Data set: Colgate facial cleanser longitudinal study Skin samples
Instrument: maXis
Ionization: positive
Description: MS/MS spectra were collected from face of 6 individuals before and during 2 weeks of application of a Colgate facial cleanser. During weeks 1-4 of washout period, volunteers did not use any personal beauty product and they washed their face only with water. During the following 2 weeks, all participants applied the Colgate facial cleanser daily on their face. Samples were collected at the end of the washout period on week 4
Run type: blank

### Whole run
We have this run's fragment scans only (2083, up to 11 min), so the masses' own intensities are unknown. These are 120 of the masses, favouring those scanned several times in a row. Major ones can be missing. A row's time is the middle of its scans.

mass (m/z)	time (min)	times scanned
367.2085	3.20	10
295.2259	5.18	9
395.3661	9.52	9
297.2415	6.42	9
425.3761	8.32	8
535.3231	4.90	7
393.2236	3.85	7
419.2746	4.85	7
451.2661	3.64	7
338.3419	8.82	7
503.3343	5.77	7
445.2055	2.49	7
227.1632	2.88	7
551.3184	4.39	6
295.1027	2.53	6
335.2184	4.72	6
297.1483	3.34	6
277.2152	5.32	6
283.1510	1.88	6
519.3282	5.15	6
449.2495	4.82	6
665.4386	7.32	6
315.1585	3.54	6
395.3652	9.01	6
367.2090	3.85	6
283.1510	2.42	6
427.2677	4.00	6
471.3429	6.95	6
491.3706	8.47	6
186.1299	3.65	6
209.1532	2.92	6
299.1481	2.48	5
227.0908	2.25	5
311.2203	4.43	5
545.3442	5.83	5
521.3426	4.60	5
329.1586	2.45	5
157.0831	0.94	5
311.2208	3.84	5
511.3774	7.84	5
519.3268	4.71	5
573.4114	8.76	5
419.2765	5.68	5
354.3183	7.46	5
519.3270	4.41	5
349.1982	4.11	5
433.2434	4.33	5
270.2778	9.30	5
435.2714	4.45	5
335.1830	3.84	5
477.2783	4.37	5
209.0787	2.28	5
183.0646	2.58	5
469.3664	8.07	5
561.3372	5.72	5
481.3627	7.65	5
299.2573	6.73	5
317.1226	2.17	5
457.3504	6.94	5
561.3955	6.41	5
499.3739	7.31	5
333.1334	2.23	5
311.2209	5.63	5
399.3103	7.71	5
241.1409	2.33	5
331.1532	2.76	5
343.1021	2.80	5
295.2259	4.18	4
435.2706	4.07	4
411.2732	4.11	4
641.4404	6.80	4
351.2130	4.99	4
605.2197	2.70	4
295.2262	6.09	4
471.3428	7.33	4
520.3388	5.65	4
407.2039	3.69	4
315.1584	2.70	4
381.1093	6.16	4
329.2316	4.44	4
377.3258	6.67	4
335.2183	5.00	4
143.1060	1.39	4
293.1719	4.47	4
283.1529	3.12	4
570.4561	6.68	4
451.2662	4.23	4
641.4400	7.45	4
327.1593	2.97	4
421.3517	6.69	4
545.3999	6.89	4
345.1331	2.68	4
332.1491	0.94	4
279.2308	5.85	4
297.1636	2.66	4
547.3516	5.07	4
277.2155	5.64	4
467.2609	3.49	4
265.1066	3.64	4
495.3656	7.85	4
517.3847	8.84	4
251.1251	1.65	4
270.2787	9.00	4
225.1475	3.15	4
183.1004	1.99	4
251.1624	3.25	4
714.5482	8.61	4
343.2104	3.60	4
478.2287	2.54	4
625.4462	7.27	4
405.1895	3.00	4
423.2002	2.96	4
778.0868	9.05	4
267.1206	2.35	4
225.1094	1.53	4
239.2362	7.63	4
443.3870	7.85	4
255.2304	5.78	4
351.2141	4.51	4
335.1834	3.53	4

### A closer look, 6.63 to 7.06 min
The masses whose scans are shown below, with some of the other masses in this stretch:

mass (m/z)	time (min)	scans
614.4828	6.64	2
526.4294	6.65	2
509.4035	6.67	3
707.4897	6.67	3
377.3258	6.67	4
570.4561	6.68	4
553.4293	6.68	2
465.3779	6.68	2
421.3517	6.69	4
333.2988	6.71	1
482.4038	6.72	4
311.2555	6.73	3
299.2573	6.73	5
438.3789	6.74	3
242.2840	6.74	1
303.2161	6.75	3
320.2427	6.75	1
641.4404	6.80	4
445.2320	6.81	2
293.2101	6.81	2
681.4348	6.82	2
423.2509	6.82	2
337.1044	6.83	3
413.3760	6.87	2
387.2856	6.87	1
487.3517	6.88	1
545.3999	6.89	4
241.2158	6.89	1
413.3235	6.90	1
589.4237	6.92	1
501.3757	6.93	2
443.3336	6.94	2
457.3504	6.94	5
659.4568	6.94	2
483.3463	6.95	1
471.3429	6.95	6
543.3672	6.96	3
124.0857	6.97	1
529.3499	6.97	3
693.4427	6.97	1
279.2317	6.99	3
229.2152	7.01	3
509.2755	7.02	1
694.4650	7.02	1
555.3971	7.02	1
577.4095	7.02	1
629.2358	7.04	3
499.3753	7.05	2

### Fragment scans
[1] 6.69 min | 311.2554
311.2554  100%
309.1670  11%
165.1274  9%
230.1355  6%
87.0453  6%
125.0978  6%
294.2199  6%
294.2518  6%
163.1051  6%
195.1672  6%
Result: Ion formula probably C19H35O3+. This scan alone may not settle the call.

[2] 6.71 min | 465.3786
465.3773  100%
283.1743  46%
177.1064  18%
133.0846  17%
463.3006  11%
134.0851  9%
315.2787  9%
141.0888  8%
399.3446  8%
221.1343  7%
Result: Ion formula probably C25H53O7+.

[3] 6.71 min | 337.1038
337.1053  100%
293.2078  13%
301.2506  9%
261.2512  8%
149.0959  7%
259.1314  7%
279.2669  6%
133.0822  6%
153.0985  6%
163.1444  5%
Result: Ion formula probably C18H18NaO5+. Another ion of the same compound would help confirm this.

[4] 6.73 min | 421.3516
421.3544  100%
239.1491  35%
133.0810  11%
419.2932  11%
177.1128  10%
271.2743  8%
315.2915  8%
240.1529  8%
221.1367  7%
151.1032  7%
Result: Ion formula probably C23H49O6+.

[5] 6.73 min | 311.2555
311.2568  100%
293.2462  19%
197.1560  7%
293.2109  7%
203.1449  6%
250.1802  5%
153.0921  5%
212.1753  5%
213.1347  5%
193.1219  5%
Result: Ion formula probably C19H35O3+. This scan alone may not settle the call.

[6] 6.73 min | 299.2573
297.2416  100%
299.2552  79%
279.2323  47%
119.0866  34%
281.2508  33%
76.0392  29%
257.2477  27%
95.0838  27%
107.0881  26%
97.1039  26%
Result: The ion is C18H35O3+.

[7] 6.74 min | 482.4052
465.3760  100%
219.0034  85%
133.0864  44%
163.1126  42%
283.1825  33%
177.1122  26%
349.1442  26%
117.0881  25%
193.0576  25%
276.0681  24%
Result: Ion formula probably C25H56NO7+. Another ion of the same compound would help confirm this. Some main peaks are unassigned, so the spectrum may be mixed.

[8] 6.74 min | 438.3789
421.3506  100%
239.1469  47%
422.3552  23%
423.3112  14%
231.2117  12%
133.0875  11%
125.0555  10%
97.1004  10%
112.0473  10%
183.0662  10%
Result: Ion formula probably C23H52NO6+. Another ion of the same compound would help confirm this. Confidence 0.70.
Fragment ions: 97.1004 C7H13+ | 231.2117 C17H27+ | 239.1469 C10H23O6+ | 421.3506 C23H49O6+ (NH3 lost)

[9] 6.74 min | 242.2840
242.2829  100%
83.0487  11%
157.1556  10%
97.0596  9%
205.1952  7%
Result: Ion formula probably C16H36N+.

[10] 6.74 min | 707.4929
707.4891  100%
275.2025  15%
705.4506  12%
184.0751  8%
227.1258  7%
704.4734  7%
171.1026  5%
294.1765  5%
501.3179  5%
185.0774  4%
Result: Formula: undetermined. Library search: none.

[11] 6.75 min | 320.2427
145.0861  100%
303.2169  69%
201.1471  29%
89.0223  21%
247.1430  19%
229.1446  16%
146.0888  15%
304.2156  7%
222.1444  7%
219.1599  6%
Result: Likely formula C16H30O5 ([M+NH4]+, ion C16H34NO5+). Confidence 0.97.
Fragment ions: 89.0223 C3H5O3+ | 145.0861 C7H13O3+ | 201.1471 C11H21O3+ | 219.1599 C11H23O4+ | 303.2169 C16H31O5+ (NH3 lost)

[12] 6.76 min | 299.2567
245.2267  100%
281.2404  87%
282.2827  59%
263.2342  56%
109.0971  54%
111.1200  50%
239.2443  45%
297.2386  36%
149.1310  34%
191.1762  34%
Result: Losses from the precursor: 2 H2O to 263.2342, 3 H2O to 245.2267. Formula: undetermined. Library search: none.

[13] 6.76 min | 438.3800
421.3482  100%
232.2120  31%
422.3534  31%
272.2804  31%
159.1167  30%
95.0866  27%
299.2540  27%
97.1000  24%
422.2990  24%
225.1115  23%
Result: By mass alone: 159.1167 C12H15+, 97.1000 C7H13+, 95.0866 C7H11+. Formula: undetermined. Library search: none.

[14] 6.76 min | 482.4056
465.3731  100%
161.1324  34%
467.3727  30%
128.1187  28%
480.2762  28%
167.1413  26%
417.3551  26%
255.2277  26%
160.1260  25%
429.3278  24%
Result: By mass alone: 161.1324 C12H17+. Formula: undetermined. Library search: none.

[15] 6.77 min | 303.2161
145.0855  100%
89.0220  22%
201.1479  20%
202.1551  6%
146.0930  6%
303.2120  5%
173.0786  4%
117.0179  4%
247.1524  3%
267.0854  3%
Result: Elutes with scan 11, and together they fit one molecule, C16H30O5, as [M+NH4]+ there and [M+H]+ here. Likely dibutyl 2-butoxybutanedioate, CCCCOC(=O)CC(OCCCC)C(=O)OCCCC (C16H30O5, [M+H]+). Confidence 0.71.
Possible structures for C16H30O5 [M+H]+ (probability): dibutyl 2-butoxybutanedioate, CCCCOC(=O)CC(OCCCC)C(=O)OCCCC: 0.71 | bis(2-methylpropyl) 2-(2-methylpropoxy)butanedioate, CC(C)COC(=O)CC(OCC(C)C)C(=O)OCC(C)C: 0.03 | something else: 0.26
Fragment ions: 89.0220 C3H5O3+ | 145.0855 C7H13O3+ | 201.1479 C11H21O3+

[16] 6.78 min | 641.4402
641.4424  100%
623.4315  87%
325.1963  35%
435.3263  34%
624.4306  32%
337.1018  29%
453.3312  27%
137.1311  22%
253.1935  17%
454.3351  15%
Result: Losses from the precursor: H2O to 623.4315. Ranked ion formulas (unconfirmed): C37H62NaO7+, score 0.34. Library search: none.

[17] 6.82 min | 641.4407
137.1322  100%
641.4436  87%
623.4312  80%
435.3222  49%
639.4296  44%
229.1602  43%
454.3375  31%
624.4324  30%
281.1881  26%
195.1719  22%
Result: Losses from the precursor: H2O to 623.4312. By mass alone: 137.1322 C10H17+. Formula: undetermined. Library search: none.

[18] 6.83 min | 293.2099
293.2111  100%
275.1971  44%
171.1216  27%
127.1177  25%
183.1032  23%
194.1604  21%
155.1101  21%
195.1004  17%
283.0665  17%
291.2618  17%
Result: Ion formula probably C18H29O3+. This scan alone may not settle the call.

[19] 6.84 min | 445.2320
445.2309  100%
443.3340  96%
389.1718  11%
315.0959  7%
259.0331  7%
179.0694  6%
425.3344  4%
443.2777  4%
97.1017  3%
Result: Ion formula probably C20H39NaO7P+.

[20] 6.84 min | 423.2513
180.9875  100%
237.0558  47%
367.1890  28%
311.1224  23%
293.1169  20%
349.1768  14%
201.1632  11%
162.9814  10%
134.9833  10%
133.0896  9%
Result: Ion formula probably C20H40O7P+. Some main peaks are unassigned, so the spectrum may be mixed.

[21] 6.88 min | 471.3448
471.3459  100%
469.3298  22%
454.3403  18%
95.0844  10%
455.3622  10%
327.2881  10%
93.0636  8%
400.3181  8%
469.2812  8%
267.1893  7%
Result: Ion formula probably C30H47O4+.

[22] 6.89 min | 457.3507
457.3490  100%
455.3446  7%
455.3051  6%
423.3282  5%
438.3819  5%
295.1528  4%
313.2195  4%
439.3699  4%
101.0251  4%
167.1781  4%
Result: Ion formula probably C24H50NaO6+. Another ion of the same compound would help confirm this.

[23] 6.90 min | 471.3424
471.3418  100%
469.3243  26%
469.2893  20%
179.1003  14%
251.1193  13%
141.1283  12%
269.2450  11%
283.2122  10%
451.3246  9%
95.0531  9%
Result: Ion formula probably C30H47O4+. This scan alone may not settle the call.

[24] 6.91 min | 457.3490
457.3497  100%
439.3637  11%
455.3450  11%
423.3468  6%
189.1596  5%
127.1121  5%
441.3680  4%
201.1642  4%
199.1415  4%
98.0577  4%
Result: The ion is C24H50NaO6+. Another ion of the same compound would help confirm this.

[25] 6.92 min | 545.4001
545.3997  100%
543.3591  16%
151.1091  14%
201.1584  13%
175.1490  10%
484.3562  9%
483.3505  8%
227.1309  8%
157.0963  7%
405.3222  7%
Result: Formula: undetermined. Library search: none.

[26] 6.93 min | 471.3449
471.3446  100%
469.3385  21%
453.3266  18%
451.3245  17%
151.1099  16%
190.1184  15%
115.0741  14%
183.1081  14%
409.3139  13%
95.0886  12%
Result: The ion is C30H47O4+. This scan alone may not settle the call.

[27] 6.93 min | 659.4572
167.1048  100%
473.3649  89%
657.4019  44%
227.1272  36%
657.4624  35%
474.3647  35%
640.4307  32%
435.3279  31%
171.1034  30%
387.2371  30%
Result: Formula: undetermined. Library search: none.

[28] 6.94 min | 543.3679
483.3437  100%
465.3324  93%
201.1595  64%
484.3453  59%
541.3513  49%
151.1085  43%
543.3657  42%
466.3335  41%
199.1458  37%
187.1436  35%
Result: Ion formula probably C33H51O6+. Some main peaks are unassigned, so the spectrum may be mixed.

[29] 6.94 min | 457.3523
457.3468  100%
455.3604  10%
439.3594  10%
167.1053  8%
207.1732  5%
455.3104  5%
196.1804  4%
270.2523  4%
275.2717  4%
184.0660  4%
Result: Ion formula probably C24H50NaO6+. Another ion of the same compound would help confirm this.

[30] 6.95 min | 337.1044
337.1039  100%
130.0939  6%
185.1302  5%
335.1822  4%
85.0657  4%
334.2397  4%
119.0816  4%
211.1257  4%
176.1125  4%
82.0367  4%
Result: Ion formula probably C20H17O5+. May be an in-source fragment.

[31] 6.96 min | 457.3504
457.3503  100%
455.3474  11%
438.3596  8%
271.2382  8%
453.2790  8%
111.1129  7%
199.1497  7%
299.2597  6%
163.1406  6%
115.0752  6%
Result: Ion formula probably C24H50NaO6+. Another ion of the same compound would help confirm this.

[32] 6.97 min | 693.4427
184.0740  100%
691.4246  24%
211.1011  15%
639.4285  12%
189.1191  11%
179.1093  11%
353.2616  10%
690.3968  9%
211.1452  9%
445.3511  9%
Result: A weak lead: PS 28:2, C34H62NO10P, [M+NH4]+. Confidence 0.50.
Fragment ions: 639.4285 C31H64N2O9P+ (C3H2O lost)

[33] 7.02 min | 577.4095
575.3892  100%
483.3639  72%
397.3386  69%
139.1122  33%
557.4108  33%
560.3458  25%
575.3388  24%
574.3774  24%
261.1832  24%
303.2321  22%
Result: Ion formula probably C34H57O7+.

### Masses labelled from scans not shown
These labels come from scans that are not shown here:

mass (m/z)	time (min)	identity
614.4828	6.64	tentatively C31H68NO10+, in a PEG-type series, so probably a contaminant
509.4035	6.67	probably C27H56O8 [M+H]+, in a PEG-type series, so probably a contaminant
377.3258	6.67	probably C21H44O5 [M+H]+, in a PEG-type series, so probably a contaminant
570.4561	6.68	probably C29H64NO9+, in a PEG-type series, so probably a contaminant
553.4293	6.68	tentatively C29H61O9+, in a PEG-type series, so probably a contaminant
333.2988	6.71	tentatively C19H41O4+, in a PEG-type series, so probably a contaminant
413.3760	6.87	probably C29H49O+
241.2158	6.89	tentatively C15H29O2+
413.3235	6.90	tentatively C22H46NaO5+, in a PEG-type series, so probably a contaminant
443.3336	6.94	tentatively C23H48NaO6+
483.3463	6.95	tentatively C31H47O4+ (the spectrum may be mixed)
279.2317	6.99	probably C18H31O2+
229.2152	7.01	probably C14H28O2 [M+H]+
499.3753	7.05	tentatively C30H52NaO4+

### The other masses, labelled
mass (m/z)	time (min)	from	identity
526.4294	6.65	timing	probably [M+NH4]+ of the molecule that gives 509.4035 (C27H56O8), in a PEG-type series, so probably a contaminant
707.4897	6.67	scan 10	unknown
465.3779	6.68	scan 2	tentatively C25H53O7+, in a PEG-type series, so probably a contaminant
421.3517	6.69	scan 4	tentatively C23H49O6+, in a PEG-type series, so probably a contaminant
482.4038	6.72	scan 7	tentatively C25H56NO7+ (the spectrum may be mixed), in a PEG-type series, so probably a contaminant
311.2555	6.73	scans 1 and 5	tentatively C19H35O3+
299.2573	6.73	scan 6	probably C18H35O3+
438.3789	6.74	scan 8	tentatively C23H52NO6+, in a PEG-type series, so probably a contaminant
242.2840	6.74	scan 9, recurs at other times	tentatively C16H36N+ (perhaps background, or a peak's tail)
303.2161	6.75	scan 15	likely dibutyl 2-butoxybutanedioate, C16H30O5 [M+H]+, usually a lab contaminant
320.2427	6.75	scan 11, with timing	probably [M+NH4]+ of the molecule that gives 303.2161 (likely dibutyl 2-butoxybutanedioate), usually a lab contaminant
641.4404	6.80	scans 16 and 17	unknown
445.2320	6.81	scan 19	tentatively C20H39NaO7P+
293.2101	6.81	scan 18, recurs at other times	tentatively C18H29O3+ (perhaps background, or a peak's tail)
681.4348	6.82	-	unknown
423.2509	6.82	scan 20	tentatively C20H40O7P+ (the spectrum may be mixed)
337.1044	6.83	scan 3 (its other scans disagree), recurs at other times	tentatively C18H18NaO5+ (perhaps background, or a peak's tail)
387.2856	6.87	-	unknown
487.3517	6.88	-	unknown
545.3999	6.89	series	probably an ethoxylated polymer, one of a series with steps of C2H4O
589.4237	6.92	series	probably an ethoxylated polymer, one of a series with steps of C2H4O
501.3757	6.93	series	probably an ethoxylated polymer, one of a series with steps of C2H4O
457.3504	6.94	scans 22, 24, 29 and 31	tentatively C24H50NaO6+, in a PEG-type series, so probably a contaminant
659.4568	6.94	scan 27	unknown
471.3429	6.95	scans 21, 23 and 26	tentatively C30H47O4+
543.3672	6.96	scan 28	tentatively C33H51O6+ (the spectrum may be mixed)
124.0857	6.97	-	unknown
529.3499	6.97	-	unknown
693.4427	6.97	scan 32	tentatively PS 28:2, C34H62NO10P [M+NH4]+
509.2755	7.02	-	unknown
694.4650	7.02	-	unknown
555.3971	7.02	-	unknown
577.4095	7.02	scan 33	tentatively C34H57O7+
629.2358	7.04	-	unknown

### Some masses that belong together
- At 6.67 min, 2 masses probably come from one molecule, C27H56O8, in a PEG-type series, so probably a contaminant: 509.4035 [M+H]+ and 526.4294 [M+NH4]+.
- At 6.75 min, 2 masses probably come from one molecule, likely dibutyl 2-butoxybutanedioate (C16H30O5), usually a lab contaminant: 303.2161 [M+H]+ and 320.2427 [M+NH4]+.